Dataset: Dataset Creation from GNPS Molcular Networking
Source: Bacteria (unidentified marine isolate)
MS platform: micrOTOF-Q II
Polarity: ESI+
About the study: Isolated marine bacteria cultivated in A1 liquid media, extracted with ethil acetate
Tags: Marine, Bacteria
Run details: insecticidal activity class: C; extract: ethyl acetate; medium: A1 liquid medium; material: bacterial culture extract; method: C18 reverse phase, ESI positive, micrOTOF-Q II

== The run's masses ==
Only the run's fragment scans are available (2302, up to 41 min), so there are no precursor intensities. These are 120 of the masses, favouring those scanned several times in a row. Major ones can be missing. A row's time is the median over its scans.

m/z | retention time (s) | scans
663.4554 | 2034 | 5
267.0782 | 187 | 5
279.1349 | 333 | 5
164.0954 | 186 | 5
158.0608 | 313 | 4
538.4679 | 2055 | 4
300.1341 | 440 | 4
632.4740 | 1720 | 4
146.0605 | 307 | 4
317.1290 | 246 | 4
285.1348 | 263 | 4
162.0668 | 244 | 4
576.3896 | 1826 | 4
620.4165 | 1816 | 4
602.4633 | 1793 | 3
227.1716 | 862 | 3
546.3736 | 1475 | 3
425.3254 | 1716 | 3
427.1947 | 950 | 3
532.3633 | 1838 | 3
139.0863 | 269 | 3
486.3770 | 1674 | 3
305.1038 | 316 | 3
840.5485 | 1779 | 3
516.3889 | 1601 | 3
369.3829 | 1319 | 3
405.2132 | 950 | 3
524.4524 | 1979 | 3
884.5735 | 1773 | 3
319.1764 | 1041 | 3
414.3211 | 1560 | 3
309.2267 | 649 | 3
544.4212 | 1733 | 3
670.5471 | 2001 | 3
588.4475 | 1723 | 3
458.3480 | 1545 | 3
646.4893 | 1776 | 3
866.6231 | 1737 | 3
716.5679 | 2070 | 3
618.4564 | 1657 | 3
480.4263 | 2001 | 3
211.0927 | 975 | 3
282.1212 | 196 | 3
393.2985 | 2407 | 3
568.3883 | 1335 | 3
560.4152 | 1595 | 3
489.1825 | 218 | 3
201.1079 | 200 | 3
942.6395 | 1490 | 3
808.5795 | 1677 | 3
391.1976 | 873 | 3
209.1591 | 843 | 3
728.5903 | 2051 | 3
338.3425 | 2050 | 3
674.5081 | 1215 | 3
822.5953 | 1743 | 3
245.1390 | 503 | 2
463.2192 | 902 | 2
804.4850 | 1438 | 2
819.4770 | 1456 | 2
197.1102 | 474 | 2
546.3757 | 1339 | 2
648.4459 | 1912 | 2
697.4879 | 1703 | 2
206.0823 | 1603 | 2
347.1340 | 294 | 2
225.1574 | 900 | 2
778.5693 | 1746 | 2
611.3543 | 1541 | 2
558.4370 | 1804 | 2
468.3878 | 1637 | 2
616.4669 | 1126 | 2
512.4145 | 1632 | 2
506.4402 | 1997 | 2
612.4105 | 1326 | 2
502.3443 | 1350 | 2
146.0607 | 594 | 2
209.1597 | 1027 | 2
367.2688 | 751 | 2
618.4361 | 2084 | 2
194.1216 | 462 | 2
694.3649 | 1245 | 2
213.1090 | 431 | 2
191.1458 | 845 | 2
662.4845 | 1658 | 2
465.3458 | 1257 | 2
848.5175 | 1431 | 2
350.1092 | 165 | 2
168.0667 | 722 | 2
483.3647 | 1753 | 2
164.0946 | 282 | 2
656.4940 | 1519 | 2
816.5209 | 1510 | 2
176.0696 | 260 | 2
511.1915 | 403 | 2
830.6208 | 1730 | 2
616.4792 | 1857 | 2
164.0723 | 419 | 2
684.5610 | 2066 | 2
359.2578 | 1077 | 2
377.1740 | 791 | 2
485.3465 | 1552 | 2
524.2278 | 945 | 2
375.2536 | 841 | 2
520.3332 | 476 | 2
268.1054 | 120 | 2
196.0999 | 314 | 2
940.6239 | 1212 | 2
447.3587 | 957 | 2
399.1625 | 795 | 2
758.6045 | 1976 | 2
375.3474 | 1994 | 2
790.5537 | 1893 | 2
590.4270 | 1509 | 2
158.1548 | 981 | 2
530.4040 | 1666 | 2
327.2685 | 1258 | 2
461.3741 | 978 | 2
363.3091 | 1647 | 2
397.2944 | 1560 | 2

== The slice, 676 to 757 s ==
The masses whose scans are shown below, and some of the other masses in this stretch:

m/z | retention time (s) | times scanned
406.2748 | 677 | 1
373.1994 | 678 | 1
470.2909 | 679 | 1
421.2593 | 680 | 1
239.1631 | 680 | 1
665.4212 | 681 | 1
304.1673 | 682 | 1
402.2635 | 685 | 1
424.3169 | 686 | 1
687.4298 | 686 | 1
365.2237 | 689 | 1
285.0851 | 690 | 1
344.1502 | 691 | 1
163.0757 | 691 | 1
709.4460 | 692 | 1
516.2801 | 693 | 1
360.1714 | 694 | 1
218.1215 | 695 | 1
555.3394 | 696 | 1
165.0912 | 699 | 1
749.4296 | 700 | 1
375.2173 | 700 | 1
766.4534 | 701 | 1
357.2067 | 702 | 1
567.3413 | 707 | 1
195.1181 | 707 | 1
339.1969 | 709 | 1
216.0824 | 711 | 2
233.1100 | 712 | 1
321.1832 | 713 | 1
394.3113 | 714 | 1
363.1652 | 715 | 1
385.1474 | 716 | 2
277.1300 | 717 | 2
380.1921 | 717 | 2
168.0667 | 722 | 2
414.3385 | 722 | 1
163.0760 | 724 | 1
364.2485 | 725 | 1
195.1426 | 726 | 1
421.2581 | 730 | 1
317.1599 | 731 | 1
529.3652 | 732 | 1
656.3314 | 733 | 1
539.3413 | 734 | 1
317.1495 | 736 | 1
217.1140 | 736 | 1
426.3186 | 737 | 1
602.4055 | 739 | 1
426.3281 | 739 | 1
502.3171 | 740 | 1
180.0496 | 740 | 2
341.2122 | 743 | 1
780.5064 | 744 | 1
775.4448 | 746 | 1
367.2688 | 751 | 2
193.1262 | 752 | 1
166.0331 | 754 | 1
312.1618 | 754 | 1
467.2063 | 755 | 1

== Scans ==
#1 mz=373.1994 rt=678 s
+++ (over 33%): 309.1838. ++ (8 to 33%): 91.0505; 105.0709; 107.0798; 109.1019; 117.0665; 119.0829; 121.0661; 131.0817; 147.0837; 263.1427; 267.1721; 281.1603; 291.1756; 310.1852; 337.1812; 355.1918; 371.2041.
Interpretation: Ion C22H29O5+, likely [M+H]+ of C22H28O5; structure open.
Annotated peaks:
  105.0709: C8H9+
  109.1019: C8H13+
  263.1427: C19H19O+
  267.1721: C19H23O+
  291.1756: C21H23O+
  309.1838: C21H25O2+ (CH2O2 + H2O lost)
  337.1812: C22H25O3+ (2 H2O lost)
  355.1918: C22H27O4+ (H2O lost)

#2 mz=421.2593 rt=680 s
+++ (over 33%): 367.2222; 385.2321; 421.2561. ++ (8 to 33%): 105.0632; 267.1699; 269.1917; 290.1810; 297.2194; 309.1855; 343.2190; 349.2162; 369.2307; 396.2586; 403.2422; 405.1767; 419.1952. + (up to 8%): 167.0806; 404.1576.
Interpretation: Ion formula probably C24H37O6+.

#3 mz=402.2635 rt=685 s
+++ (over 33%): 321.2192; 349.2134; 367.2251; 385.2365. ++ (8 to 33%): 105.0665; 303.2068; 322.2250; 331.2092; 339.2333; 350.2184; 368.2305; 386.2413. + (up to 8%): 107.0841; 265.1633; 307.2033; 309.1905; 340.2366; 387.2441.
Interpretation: Ion C24H36NO4+, likely [M+NH4]+ of C24H32O4; structure open.
Annotated peaks:
  107.0841: C8H11+
  303.2068: C23H27+
  307.2033: C22H27O+
  321.2192: C23H29O+
  339.2333: C23H31O2+ (CH5NO2 lost)
  349.2134: C24H29O2+ (2 H2O + NH3 lost)
  367.2251: C24H31O3+ (H2O + NH3 lost)
  385.2365: C24H33O4+ (NH3 lost)

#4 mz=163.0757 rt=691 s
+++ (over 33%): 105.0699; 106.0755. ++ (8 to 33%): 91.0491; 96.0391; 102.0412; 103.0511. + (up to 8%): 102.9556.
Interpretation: Ion C10H11O2+, likely [M+H]+ of C10H10O2; structure open.
Annotated peaks:
  105.0699: C8H9+ (C2H2O2 lost)
Chance of each structure for C10H10O2 [M+H]+:
  Safrole, C=CCc1ccc2c(c1)OCO2: 0.35
  Isosafrole, CC=Cc1ccc2c(c1)OCO2: 0.07
  not listed: 0.58

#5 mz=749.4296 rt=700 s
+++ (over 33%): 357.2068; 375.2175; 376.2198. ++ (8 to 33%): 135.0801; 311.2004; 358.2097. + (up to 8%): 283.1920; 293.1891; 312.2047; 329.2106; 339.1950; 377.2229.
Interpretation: Composition C44H61O10+; not identified further. Likely class: Steroids and steroid derivatives.
Annotated peaks:
  135.0801: C9H11O+
  293.1891: C21H25O+
  311.2004: C21H27O2+
  329.2106: C21H29O3+
  339.1950: C22H27O3+
  375.2175: C22H31O5+

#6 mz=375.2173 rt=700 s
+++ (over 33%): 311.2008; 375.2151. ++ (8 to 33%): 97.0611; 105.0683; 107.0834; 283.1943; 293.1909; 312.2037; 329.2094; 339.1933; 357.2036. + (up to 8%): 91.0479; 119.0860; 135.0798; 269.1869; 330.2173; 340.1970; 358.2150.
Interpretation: Ion C22H31O5+, likely [M+H]+ of C22H30O5; structure open.
Annotated peaks:
  105.0683: C8H9+
  107.0834: C8H11+
  119.0860: C9H11+
  135.0798: C9H11O+
  269.1869: C19H25O+
  293.1909: C21H25O+
  311.2008: C21H27O2+ (CH2O2 + H2O lost)
  329.2094: C21H29O3+ (CH2O2 lost)
  339.1933: C22H27O3+ (2 H2O lost)
  357.2036: C22H29O4+ (H2O lost)
  375.2151: C22H31O5+ (precursor)
Chance of each structure for C22H30O5 [M+H]+:
  CC(C(=O)O)C1CCC2C3C(O)CC4=CC(=O)CCC4(C)C3CC(=O)C12C: 0.15
  CC1CC2C3CCC4=CC(=O)CCC4(C)C3C(O)CC2(C)C1C(=O)C(=O)O: 0.07
  CC12CCC(=O)C=C1C(CCC(=O)O)CC1C2CCC2(C)C(=O)CCC12O: 0.04
  not listed: 0.74

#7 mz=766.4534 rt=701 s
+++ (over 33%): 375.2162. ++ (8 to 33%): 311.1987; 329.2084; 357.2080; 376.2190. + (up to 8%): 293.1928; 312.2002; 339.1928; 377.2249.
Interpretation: Elutes with scan 6, and the two masses fit one molecule, C22H30O5, as [M+H]+ there and [2M+NH4]+ here. So this ion is probably C44H64NO10+.
Annotated peaks:
  293.1928: C14H29O6+
  311.1987: C21H27O2+
  329.2084: C21H29O3+
  339.1928: C22H27O3+
  375.2162: C22H31O5+

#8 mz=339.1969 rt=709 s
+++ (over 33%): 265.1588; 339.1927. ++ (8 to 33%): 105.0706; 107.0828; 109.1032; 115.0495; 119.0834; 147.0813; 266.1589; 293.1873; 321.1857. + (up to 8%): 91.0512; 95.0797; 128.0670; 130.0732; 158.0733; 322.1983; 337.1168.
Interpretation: Ion formula probably C22H27O3+.
Annotated peaks:
  105.0706: C8H9+
  119.0834: C9H11+
  147.0813: C10H11O+
  265.1588: C19H21O+ (C3H6O2 lost)
  293.1873: C21H25O+ (CH2O2 lost)
  321.1857: C22H25O2+ (H2O lost)
  339.1927: C22H27O3+ (precursor)

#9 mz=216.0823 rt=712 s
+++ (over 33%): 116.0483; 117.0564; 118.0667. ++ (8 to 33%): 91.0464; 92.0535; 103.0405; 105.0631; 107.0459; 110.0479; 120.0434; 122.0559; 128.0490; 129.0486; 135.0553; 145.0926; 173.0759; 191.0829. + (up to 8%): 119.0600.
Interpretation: Mass differences fit HNCO to 173.0759. Formula candidates: C13H11FNO+, score 0.14. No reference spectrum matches.

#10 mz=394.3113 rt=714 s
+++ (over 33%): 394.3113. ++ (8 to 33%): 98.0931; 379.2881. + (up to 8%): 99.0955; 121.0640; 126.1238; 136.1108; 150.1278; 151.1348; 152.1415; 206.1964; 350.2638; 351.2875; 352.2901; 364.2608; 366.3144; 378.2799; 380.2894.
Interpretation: Ion formula probably C27H40NO+.
Annotated peaks:
  121.0640: C8H9O+
  136.1108: C9H14N+
  150.1278: C10H16N+
  152.1415: C10H18N+
  364.2608: C25H34NO+ (C2H6 lost)
  366.3144: C26H40N+ (CO lost)
  378.2799: C26H36NO+ (CH4 lost)
  394.3113: C27H40NO+ (precursor)
Chance of each structure for C27H39NO [M+H]+:
  CC1CCC2C(C)C3C(CC4C5CCC6=CC(=O)C=CC6(C)C5CCC43C)N2C1 (in silico): 0.16
  not listed: 0.84

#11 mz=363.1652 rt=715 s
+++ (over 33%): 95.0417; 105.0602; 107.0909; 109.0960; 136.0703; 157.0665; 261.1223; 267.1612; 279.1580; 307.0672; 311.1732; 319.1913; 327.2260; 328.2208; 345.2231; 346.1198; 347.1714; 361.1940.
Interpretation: Ion formula probably C16H27O9+. Another ion of the same compound would help confirm this. Much of the strong signal is not assigned to this ion.

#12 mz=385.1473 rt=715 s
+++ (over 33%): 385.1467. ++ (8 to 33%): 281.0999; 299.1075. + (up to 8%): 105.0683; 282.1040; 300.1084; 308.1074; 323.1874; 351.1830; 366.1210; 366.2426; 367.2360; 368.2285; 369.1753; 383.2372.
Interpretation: Ion formula probably C16H26NaO9+.
Chance of each structure for C16H26O9 [M+Na]+:
  CC(O)CC(=O)OC(C)CC(=O)OC(C)CC(=O)OC(C)CC(=O)O: 0.13
  not listed: 0.87

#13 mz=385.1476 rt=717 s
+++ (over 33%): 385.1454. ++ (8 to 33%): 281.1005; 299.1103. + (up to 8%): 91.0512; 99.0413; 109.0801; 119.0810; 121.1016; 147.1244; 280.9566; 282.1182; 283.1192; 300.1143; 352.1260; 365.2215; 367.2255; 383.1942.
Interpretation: Ion formula probably C16H26NaO9+.
Annotated peaks:
  99.0413: C3H8NaO2+
  385.1454: C16H26NaO9+ (precursor)
Chance of each structure for C16H26O9 [M+Na]+:
  CC(O)CC(=O)OC(C)CC(=O)OC(C)CC(=O)OC(C)CC(=O)O: 0.13
  not listed: 0.87

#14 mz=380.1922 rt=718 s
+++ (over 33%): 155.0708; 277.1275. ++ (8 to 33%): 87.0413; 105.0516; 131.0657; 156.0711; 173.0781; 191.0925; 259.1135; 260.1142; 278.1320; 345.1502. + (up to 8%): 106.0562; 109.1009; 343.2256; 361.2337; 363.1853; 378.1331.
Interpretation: [M+NH4]+ of C16H26O9; best candidate, uncertain: CC(O)CC(=O)OC(C)CC(=O)OC(C)CC(=O)OC(C)CC(=O)O.
Annotated peaks:
  109.1009: C8H13+
  155.0708: C8H11O3+
  173.0781: C8H13O4+
  259.1135: C12H19O6+
  260.1142: C11H18NO6+
  277.1275: C12H21O7+
  345.1502: C16H25O8+ (H2O + NH3 lost)
Chance of each structure for C16H26O9 [M+NH4]+:
  CC(O)CC(=O)OC(C)CC(=O)OC(C)CC(=O)OC(C)CC(=O)O: 0.52
  not listed: 0.48

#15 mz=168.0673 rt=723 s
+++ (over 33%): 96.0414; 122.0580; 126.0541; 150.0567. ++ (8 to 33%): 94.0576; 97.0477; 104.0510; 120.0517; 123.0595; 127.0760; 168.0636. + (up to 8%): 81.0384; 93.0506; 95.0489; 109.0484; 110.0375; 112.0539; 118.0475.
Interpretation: Ion formula probably C8H10NO3+.

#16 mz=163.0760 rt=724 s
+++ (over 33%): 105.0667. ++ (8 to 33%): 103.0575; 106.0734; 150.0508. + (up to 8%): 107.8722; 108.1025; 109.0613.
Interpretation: Ion C10H11O2+, likely [M+H]+ of C10H10O2; structure open. Much of the strong signal is not assigned to this ion.

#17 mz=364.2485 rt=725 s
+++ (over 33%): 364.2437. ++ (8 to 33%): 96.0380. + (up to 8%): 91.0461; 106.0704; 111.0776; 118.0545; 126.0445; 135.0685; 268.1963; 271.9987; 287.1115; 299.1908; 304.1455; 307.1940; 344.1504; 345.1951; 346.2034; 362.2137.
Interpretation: Ion formula probably C21H34NO4+.

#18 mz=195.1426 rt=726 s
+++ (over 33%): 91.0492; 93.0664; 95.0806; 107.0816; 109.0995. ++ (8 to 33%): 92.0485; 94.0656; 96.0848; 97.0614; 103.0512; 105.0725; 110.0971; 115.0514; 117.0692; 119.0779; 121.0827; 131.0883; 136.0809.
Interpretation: No confident formula. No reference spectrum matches.

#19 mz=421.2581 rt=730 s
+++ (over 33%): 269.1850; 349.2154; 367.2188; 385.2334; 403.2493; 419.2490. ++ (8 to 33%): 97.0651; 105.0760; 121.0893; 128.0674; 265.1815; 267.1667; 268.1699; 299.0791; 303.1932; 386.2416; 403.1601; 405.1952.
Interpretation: Ion formula probably C24H37O6+.

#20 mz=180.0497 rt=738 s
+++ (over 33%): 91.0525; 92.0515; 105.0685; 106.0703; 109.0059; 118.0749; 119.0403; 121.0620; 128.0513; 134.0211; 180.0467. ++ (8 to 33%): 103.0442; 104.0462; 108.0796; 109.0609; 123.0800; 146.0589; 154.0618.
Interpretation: Ion formula probably C9H10NOS+. This scan alone may not settle the call. Much of the strong signal is not assigned to this ion.

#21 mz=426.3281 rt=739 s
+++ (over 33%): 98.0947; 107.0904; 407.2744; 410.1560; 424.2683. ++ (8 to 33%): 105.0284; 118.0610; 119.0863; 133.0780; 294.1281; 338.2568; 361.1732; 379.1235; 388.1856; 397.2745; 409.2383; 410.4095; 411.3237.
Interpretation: Small ions: 98.0947 C6H12N+. No confident formula. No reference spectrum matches.

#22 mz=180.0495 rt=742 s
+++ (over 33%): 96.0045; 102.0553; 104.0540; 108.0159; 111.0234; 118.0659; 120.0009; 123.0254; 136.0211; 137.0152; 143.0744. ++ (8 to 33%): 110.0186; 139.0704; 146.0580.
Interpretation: Ion formula probably C9H10NOS+. This scan alone may not settle the call.

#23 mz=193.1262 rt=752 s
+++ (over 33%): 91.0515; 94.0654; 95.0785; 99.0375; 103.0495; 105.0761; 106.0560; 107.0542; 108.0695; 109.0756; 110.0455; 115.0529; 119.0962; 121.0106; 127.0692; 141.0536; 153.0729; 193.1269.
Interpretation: No confident formula. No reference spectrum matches.

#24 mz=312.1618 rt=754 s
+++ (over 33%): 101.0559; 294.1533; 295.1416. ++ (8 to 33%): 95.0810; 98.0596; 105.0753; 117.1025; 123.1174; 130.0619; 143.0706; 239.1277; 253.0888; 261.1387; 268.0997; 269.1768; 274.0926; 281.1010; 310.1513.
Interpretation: Mass differences fit C3H9N to 253.0888. Small ions: 123.1174 C9H15+, 117.1025 C5H13N2O+. No confident formula. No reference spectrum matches.

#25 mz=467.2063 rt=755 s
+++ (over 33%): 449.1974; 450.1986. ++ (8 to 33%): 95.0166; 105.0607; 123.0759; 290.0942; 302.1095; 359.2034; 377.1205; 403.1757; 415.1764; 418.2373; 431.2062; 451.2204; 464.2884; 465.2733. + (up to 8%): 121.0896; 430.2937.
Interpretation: Formula candidates: C19H35N2O9S+, score 0.19. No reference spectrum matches.

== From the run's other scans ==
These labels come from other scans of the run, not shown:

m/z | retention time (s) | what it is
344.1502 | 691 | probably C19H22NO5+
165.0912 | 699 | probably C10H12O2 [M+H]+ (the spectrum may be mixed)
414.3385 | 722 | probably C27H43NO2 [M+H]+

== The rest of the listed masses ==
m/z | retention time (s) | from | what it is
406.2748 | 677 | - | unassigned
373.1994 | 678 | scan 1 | probably C22H28O5 [M+H]+
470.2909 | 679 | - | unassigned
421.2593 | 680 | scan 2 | tentatively C24H37O6+
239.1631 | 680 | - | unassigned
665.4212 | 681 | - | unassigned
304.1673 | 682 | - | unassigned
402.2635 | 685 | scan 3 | probably C24H32O4 [M+NH4]+
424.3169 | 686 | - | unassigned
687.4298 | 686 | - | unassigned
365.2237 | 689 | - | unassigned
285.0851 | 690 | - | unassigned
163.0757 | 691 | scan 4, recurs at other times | probably C10H10O2 [M+H]+ (perhaps background, or a peak's tail)
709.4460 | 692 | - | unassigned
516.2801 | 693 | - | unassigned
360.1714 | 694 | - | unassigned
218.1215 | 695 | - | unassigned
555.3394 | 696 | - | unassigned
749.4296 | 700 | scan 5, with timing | probably [2M+H]+ of the molecule that gives 375.2173 (C22H30O5)
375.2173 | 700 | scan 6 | probably C22H30O5 [M+H]+
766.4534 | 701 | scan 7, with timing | probably [2M+NH4]+ of the molecule that gives 375.2173 (C22H30O5)
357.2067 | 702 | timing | probably [M+H-H2O]+ of the molecule that gives 375.2173 (C22H30O5)
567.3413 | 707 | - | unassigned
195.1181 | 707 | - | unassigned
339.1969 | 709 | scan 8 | tentatively C22H27O3+
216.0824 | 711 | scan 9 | unassigned
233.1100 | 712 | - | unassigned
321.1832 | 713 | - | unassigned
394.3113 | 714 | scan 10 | tentatively C27H40NO+
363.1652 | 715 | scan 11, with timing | probably [M+H]+ of the molecule that gives 380.1921 (C16H26O9)
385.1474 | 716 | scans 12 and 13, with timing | probably [M+Na]+ of the molecule that gives 380.1921 (C16H26O9)
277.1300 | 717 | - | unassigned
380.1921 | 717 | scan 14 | tentatively CC(O)CC(=O)OC(C)CC(=O)OC(C)CC(=O)OC(C)CC(=O)O, C16H26O9 [M+NH4]+
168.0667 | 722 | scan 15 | tentatively C8H10NO3+
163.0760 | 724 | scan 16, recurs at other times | probably C10H10O2 [M+H]+ (the spectrum may be mixed) (perhaps background, or a peak's tail)
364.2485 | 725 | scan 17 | tentatively C21H34NO4+
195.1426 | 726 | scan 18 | unassigned
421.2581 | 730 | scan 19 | tentatively C24H37O6+
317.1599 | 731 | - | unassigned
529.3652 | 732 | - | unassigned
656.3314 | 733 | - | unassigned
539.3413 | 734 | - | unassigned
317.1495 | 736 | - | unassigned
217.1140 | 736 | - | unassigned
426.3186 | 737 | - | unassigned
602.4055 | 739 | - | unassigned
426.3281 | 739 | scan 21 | unassigned
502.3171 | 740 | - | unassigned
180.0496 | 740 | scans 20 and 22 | tentatively C9H10NOS+ (the spectrum may be mixed)
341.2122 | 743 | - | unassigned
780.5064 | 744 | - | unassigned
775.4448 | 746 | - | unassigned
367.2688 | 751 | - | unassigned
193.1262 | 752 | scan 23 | unassigned
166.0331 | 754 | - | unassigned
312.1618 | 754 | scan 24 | unassigned
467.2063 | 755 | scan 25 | unassigned

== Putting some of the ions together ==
- At 700 s, 4 masses probably come from one molecule, C22H30O5: 375.2173 [M+H]+, 357.2067 [M+H-H2O]+, 749.4296 [2M+H]+ and 766.4534 [2M+NH4]+.
- At 717 s, 3 masses probably come from one molecule, tentatively CC(O)CC(=O)OC(C)CC(=O)OC(C)CC(=O)OC(C)CC(=O)O (C16H26O9): 380.1921 [M+NH4]+, 363.1652 [M+H]+ and 385.1474 [M+Na]+.